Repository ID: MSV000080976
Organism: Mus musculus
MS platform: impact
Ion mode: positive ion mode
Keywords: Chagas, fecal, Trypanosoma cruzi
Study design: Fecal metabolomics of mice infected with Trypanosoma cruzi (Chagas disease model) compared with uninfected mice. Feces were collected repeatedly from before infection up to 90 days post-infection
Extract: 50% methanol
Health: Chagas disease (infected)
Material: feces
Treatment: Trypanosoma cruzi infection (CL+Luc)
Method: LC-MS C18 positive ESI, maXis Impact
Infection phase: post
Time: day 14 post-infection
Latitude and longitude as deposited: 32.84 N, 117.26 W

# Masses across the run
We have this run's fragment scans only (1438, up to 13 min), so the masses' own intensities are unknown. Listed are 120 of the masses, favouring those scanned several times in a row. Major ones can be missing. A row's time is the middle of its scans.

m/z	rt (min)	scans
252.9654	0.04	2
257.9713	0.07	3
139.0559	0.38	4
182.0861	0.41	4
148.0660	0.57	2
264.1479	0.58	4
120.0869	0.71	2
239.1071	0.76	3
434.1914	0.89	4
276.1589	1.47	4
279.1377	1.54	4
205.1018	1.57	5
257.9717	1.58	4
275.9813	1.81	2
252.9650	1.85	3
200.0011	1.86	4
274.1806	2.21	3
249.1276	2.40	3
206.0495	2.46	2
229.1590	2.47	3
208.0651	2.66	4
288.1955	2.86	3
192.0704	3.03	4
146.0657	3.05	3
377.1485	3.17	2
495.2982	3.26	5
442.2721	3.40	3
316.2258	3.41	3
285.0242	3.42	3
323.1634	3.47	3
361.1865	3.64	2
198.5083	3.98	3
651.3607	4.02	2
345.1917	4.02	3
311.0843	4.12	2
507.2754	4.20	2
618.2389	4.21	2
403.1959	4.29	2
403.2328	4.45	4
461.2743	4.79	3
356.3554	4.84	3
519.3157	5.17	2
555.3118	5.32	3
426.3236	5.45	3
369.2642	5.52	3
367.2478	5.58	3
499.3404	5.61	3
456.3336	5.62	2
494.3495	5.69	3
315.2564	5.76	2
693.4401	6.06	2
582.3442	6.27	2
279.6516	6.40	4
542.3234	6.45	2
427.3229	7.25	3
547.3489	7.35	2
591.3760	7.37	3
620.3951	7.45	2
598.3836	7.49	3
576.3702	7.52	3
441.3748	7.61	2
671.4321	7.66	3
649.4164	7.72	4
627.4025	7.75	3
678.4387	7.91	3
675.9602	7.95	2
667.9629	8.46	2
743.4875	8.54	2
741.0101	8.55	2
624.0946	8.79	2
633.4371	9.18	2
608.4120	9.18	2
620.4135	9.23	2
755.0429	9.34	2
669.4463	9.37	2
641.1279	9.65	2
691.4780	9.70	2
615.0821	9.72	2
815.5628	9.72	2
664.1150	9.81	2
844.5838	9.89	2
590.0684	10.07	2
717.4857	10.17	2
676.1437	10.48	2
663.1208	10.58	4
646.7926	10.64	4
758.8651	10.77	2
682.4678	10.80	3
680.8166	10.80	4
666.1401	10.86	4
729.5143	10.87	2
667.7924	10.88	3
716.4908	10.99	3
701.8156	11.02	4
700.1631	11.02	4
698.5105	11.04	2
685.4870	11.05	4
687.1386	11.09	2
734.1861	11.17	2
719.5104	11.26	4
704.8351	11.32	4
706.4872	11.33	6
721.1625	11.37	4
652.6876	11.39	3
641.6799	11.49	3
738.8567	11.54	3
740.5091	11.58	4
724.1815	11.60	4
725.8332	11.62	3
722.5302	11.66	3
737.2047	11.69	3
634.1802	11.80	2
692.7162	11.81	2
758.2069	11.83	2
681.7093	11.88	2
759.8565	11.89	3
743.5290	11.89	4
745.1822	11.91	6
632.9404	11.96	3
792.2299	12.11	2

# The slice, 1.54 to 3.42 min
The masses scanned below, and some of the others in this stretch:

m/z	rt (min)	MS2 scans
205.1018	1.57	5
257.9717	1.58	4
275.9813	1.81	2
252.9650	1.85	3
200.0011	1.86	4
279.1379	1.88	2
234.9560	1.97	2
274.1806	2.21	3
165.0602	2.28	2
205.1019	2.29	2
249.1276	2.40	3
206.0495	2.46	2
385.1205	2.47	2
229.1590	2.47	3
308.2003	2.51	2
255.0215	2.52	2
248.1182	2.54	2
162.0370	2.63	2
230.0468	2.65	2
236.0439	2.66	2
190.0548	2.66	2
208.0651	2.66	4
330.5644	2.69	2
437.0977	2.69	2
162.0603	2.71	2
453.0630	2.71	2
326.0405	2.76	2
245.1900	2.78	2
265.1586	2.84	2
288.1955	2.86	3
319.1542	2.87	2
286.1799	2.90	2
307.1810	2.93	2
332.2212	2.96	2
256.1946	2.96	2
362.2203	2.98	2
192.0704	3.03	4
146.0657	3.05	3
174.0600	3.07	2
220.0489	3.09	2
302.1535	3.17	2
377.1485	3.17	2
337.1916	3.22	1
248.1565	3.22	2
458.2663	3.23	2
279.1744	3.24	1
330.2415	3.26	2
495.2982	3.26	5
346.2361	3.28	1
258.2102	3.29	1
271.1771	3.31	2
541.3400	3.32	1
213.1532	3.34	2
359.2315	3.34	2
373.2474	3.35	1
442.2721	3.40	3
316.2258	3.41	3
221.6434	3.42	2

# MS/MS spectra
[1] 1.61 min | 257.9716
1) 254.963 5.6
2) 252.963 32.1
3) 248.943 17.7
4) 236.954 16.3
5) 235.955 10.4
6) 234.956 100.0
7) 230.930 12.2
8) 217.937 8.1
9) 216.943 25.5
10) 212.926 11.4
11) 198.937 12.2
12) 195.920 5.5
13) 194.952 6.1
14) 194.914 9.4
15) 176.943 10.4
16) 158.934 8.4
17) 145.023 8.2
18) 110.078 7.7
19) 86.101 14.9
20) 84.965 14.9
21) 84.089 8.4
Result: Likely inorganic or metal-containing ion. Estimated probability 0.80.

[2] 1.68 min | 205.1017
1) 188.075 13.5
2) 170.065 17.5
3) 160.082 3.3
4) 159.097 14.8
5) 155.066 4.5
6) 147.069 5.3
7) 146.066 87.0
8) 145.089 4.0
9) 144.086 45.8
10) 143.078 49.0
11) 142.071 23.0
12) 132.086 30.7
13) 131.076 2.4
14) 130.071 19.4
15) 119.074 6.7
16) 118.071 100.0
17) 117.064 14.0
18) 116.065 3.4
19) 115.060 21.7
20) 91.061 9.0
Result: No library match. No confident formula. Losses from the precursor: NH3 to 188.075, H2O + NH3 to 170.065, CH2O2 to 159.097, C2H5NO2 to 130.071.

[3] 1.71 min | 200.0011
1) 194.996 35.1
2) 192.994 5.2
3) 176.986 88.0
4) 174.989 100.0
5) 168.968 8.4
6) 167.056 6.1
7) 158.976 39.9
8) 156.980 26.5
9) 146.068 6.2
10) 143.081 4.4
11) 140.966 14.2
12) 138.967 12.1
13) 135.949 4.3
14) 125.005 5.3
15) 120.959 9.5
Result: Likely inorganic or metal-containing ion. Estimated probability 0.80.

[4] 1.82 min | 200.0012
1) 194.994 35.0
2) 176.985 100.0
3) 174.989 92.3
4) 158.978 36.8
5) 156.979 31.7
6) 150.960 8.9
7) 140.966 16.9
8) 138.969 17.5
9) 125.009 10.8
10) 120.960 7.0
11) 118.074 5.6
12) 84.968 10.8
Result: Likely inorganic or metal-containing ion. Estimated probability 0.80.

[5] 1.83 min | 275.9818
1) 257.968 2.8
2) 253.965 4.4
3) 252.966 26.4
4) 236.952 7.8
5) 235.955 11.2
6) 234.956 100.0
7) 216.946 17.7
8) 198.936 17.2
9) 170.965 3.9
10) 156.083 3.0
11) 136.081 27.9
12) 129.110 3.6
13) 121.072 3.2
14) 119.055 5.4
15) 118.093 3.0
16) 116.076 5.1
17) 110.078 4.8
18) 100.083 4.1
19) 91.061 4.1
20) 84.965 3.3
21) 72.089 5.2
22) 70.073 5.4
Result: Likely inorganic or metal-containing ion. Estimated probability 0.80.

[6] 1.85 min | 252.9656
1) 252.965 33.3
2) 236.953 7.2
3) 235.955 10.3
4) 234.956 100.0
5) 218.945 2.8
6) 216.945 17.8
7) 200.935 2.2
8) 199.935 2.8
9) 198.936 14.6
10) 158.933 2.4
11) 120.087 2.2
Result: Likely inorganic or metal-containing ion. Estimated probability 0.80.

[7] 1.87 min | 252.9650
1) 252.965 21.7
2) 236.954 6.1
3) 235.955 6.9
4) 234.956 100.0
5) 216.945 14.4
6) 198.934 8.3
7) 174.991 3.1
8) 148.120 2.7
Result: Likely inorganic or metal-containing ion. Estimated probability 0.80.

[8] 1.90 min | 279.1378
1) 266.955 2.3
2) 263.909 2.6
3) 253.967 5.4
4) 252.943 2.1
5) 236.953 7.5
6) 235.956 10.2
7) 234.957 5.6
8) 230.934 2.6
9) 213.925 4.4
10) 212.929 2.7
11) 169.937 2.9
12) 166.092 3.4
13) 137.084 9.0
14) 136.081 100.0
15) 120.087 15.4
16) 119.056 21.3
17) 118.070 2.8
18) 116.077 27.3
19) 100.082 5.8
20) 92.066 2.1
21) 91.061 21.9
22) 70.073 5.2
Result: Tentative composition C14H19N2O4+. This scan alone may not settle the call. Much of the strong signal is not assigned to this ion.

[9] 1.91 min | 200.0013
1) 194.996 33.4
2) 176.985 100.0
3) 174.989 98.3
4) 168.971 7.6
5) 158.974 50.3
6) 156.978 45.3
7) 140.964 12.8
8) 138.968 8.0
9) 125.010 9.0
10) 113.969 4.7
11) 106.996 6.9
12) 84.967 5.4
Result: Likely inorganic or metal-containing ion. Estimated probability 0.80.

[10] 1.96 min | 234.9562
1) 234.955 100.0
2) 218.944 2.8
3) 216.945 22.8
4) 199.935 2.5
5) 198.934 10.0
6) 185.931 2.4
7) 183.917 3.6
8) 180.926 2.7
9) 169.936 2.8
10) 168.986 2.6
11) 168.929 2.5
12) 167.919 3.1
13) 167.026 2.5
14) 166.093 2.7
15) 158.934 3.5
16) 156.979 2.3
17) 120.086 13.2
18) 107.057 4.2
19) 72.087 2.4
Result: Likely inorganic or metal-containing ion. Estimated probability 0.80.

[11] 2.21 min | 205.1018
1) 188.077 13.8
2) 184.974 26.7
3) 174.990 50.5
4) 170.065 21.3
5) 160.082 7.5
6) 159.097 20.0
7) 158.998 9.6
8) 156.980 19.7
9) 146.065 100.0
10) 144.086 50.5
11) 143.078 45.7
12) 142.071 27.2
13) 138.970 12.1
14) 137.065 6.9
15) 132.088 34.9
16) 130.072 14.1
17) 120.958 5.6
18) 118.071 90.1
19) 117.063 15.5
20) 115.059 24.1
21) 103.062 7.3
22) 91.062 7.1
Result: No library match. No confident formula. Losses from the precursor: NH3 to 188.077, H2O + NH3 to 170.065, CH2O2 to 159.097.

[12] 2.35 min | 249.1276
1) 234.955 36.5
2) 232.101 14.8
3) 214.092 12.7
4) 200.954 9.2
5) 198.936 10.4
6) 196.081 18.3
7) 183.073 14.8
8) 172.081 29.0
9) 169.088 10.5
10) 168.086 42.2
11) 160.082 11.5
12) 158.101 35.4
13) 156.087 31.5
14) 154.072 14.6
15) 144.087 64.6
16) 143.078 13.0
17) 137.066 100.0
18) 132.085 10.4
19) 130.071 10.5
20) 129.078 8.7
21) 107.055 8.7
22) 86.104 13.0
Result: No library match. No confident formula. Losses from the precursor: NH3 to 232.101, H2O + NH3 to 214.092.

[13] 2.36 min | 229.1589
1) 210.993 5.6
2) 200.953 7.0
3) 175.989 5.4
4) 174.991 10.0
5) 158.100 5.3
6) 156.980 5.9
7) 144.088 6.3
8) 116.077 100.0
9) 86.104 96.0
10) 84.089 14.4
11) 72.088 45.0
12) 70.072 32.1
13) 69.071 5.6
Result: Tentative composition C16H21O+. Possibly formed in the source. Much of the strong signal is not assigned to this ion.

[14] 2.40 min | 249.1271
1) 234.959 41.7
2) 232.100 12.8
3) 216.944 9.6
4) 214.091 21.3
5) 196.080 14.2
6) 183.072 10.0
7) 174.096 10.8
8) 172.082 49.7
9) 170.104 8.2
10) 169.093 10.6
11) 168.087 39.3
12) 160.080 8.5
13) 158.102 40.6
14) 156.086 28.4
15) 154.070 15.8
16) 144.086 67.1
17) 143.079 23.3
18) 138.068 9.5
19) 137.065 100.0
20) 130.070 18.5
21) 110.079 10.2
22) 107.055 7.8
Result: Tentative composition C13H17N2O3+. This scan alone may not settle the call. Much of the strong signal is not assigned to this ion.

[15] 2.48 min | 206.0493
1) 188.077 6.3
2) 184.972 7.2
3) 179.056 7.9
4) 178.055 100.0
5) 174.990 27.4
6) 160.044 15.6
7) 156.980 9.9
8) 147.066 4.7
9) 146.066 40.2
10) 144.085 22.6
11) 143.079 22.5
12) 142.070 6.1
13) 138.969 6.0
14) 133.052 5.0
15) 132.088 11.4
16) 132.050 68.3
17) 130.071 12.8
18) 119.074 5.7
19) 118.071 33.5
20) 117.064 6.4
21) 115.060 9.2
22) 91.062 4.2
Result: Tentative composition C7H12NO4S+. This scan alone may not settle the call. Much of the strong signal is not assigned to this ion.

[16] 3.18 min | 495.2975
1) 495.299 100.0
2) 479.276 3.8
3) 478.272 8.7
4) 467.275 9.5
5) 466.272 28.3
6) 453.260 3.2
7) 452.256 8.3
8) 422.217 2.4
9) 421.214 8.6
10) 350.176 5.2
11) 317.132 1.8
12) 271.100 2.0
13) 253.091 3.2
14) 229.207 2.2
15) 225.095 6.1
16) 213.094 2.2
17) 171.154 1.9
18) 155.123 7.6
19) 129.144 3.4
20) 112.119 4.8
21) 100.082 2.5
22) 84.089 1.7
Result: Ion C28H39N4O4+, likely [M+H]+ of C28H38N4O4; structure open. Estimated probability 0.77.
Peak formulas, by exact mass: m/z 350.176 C22H24NO3+ (C6H15N3O lost) | m/z 421.214 C25H29N2O4+ (C3H10N2 lost) | m/z 452.256 C26H34N3O4+ (C2H5N lost) | m/z 466.272 C27H36N3O4+ (CH3N lost) | m/z 478.272 C28H36N3O4+ (NH3 lost) | m/z 495.299 C28H39N4O4+ precursor
Structure candidates for C28H38N4O4 [M+H]+, most likely first: O=C1CC2NCCCNCCCCN(CCCN1)C(=O)CCc1ccc(O)c(c1)Oc1ccc2cc1 (in silico), p=0.17 | not listed, p=0.83

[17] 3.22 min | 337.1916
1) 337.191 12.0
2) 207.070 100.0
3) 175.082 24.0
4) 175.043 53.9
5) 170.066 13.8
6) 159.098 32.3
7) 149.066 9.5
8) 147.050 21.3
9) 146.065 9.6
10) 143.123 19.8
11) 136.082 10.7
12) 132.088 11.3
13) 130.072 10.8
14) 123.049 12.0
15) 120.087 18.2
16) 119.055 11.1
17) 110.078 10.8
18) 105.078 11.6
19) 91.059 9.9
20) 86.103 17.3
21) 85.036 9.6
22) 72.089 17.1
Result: Tentative composition C21H25N2O2+. This scan alone may not settle the call. Much of the strong signal is not assigned to this ion.

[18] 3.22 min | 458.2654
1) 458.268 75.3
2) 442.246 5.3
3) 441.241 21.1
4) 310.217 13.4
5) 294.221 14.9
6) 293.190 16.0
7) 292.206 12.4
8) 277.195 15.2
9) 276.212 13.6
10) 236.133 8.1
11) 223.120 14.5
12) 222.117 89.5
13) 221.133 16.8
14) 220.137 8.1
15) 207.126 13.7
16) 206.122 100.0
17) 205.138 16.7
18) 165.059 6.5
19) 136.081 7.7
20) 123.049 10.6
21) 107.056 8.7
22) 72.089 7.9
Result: Ion C25H36N3O5+, likely [M+H]+ of C25H35N3O5; structure open. Estimated probability 0.95. Class: Phenols.
Peak formulas, by exact mass: m/z 221.133 C17H17+ | m/z 441.241 C25H33N2O5+ (NH3 lost) | m/z 458.268 C25H36N3O5+ precursor

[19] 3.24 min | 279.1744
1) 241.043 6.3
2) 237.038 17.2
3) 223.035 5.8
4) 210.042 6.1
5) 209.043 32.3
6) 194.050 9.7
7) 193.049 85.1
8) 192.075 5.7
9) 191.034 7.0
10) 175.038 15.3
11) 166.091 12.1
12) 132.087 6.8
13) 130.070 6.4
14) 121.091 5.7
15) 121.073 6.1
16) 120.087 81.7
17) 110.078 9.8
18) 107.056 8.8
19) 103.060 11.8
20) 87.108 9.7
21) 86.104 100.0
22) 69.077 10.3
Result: Tentative composition C15H23N2O3+. This scan alone may not settle the call. Much of the strong signal is not assigned to this ion.

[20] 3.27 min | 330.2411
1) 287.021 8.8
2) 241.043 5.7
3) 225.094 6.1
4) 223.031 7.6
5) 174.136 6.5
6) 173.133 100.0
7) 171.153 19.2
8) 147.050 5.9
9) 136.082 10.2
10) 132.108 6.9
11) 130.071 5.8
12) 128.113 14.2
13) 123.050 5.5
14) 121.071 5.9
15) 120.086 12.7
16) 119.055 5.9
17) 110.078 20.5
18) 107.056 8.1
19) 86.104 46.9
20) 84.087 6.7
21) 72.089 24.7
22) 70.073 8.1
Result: Tentative composition C16H32N3O4+. This scan alone may not settle the call. Much of the strong signal is not assigned to this ion.

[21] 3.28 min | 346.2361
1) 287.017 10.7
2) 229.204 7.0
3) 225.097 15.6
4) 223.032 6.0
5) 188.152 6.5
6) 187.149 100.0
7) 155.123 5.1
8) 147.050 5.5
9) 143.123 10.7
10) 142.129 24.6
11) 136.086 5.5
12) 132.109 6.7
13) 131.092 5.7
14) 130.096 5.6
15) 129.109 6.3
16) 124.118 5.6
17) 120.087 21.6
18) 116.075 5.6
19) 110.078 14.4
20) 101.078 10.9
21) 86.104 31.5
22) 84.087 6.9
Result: Ion C16H32N3O5+, likely [M+H]+ of C16H31N3O5; structure open.

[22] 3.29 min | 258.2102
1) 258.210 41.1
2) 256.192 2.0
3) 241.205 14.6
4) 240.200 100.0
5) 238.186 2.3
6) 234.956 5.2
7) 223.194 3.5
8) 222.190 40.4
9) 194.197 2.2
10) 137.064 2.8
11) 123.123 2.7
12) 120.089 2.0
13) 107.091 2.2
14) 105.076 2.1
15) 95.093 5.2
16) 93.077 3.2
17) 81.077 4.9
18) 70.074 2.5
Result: Tentative composition C14H28NO3+. This scan alone may not settle the call.

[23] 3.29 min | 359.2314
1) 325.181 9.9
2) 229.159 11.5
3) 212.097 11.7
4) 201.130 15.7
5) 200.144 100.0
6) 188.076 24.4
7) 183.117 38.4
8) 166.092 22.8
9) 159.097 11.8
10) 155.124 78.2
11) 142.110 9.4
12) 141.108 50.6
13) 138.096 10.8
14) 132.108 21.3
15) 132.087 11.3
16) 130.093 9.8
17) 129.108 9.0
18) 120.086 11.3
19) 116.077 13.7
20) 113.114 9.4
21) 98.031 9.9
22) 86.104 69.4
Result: Tentative composition C16H31N4O5+. This scan alone may not settle the call. Much of the strong signal is not assigned to this ion.

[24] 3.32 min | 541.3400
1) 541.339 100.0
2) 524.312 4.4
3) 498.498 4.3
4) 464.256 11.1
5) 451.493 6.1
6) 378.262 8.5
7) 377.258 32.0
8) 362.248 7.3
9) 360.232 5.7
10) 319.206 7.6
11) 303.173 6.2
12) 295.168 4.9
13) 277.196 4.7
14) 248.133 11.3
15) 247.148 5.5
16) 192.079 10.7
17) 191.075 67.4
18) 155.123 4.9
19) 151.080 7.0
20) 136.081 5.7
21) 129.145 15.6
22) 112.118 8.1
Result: Ion C30H45N4O5+, likely [M+H]+ of C30H44N4O5; structure open. Estimated probability 0.74.
Peak formulas, by exact mass: m/z 247.148 C19H19+ | m/z 277.196 C21H25+ | m/z 295.168 C15H23N2O4+ | m/z 303.173 C17H23N2O3+ | m/z 464.256 C27H34N3O4+ | m/z 524.312 C30H42N3O5+ (NH3 lost) | m/z 541.339 C30H45N4O5+ precursor

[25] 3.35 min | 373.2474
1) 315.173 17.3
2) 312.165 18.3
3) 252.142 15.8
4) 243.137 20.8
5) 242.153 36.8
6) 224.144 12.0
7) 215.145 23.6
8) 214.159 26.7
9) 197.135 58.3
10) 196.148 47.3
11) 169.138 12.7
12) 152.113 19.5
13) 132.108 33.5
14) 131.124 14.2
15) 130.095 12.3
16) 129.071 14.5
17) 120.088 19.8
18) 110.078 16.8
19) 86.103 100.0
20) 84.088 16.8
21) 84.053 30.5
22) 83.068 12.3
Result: Ion formula C17H33N4O5+; adduct and structure open. This scan alone may not settle the call.

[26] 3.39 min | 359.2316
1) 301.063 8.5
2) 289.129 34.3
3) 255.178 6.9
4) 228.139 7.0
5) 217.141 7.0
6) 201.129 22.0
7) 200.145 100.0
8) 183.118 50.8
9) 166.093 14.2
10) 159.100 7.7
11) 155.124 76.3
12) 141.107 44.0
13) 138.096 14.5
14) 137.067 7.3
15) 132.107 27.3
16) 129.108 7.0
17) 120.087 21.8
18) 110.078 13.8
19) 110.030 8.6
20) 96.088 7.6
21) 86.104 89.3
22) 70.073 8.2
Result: Tentative composition C16H31N4O5+. This scan alone may not settle the call. Much of the strong signal is not assigned to this ion.

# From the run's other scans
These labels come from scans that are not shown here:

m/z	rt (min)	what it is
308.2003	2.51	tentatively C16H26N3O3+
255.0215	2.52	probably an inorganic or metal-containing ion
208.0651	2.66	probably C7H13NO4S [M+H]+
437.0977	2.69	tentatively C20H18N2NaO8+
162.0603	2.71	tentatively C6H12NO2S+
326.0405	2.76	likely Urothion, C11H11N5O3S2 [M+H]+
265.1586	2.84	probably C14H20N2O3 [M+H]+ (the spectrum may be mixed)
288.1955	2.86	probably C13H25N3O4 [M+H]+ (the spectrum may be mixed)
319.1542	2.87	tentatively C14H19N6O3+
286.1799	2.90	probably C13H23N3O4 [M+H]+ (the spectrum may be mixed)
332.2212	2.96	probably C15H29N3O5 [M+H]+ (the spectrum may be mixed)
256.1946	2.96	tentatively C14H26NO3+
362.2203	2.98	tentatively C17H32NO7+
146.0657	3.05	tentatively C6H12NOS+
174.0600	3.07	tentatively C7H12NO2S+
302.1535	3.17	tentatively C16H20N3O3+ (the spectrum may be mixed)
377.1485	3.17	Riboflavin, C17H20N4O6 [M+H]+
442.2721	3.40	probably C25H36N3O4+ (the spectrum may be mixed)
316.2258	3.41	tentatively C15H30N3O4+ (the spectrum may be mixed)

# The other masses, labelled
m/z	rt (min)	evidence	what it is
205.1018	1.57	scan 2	not assigned
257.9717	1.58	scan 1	probably an inorganic or metal-containing ion
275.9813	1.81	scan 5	probably an inorganic or metal-containing ion
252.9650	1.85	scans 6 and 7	probably an inorganic or metal-containing ion
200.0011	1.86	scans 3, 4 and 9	probably an inorganic or metal-containing ion
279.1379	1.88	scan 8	tentatively C14H19N2O4+ (the spectrum may be mixed)
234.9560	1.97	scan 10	probably an inorganic or metal-containing ion
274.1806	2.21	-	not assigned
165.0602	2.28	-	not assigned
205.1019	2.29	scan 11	not assigned
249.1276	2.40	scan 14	tentatively C13H17N2O3+ (the spectrum may be mixed)
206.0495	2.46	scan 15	tentatively C7H12NO4S+ (the spectrum may be mixed)
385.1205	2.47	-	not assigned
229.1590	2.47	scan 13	tentatively C16H21O+ (the spectrum may be mixed)
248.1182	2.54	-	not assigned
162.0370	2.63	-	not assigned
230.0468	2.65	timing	probably [M+Na]+ of the molecule that gives 208.0651 (C7H13NO4S)
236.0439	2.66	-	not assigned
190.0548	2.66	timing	probably [M+H-H2O]+ of the molecule that gives 208.0651 (C7H13NO4S)
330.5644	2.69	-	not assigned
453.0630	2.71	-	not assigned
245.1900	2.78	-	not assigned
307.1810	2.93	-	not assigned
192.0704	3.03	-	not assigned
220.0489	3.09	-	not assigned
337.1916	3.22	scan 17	tentatively C21H25N2O2+ (the spectrum may be mixed)
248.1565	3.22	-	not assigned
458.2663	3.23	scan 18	probably C25H35N3O5 [M+H]+
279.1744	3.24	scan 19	tentatively C15H23N2O3+ (the spectrum may be mixed)
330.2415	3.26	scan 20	tentatively C16H32N3O4+ (the spectrum may be mixed)
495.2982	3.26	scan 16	probably C28H38N4O4 [M+H]+
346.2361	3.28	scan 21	probably C16H31N3O5 [M+H]+
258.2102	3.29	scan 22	tentatively C14H28NO3+
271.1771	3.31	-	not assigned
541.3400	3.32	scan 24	probably C30H44N4O5 [M+H]+
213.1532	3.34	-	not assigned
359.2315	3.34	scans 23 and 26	tentatively C16H31N4O5+ (the spectrum may be mixed)
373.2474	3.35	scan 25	probably C17H33N4O5+
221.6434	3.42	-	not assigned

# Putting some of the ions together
- At 2.66 min, 3 masses probably come from one molecule, C7H13NO4S: 208.0651 [M+H]+, 230.0468 [M+Na]+ and 190.0548 [M+H-H2O]+.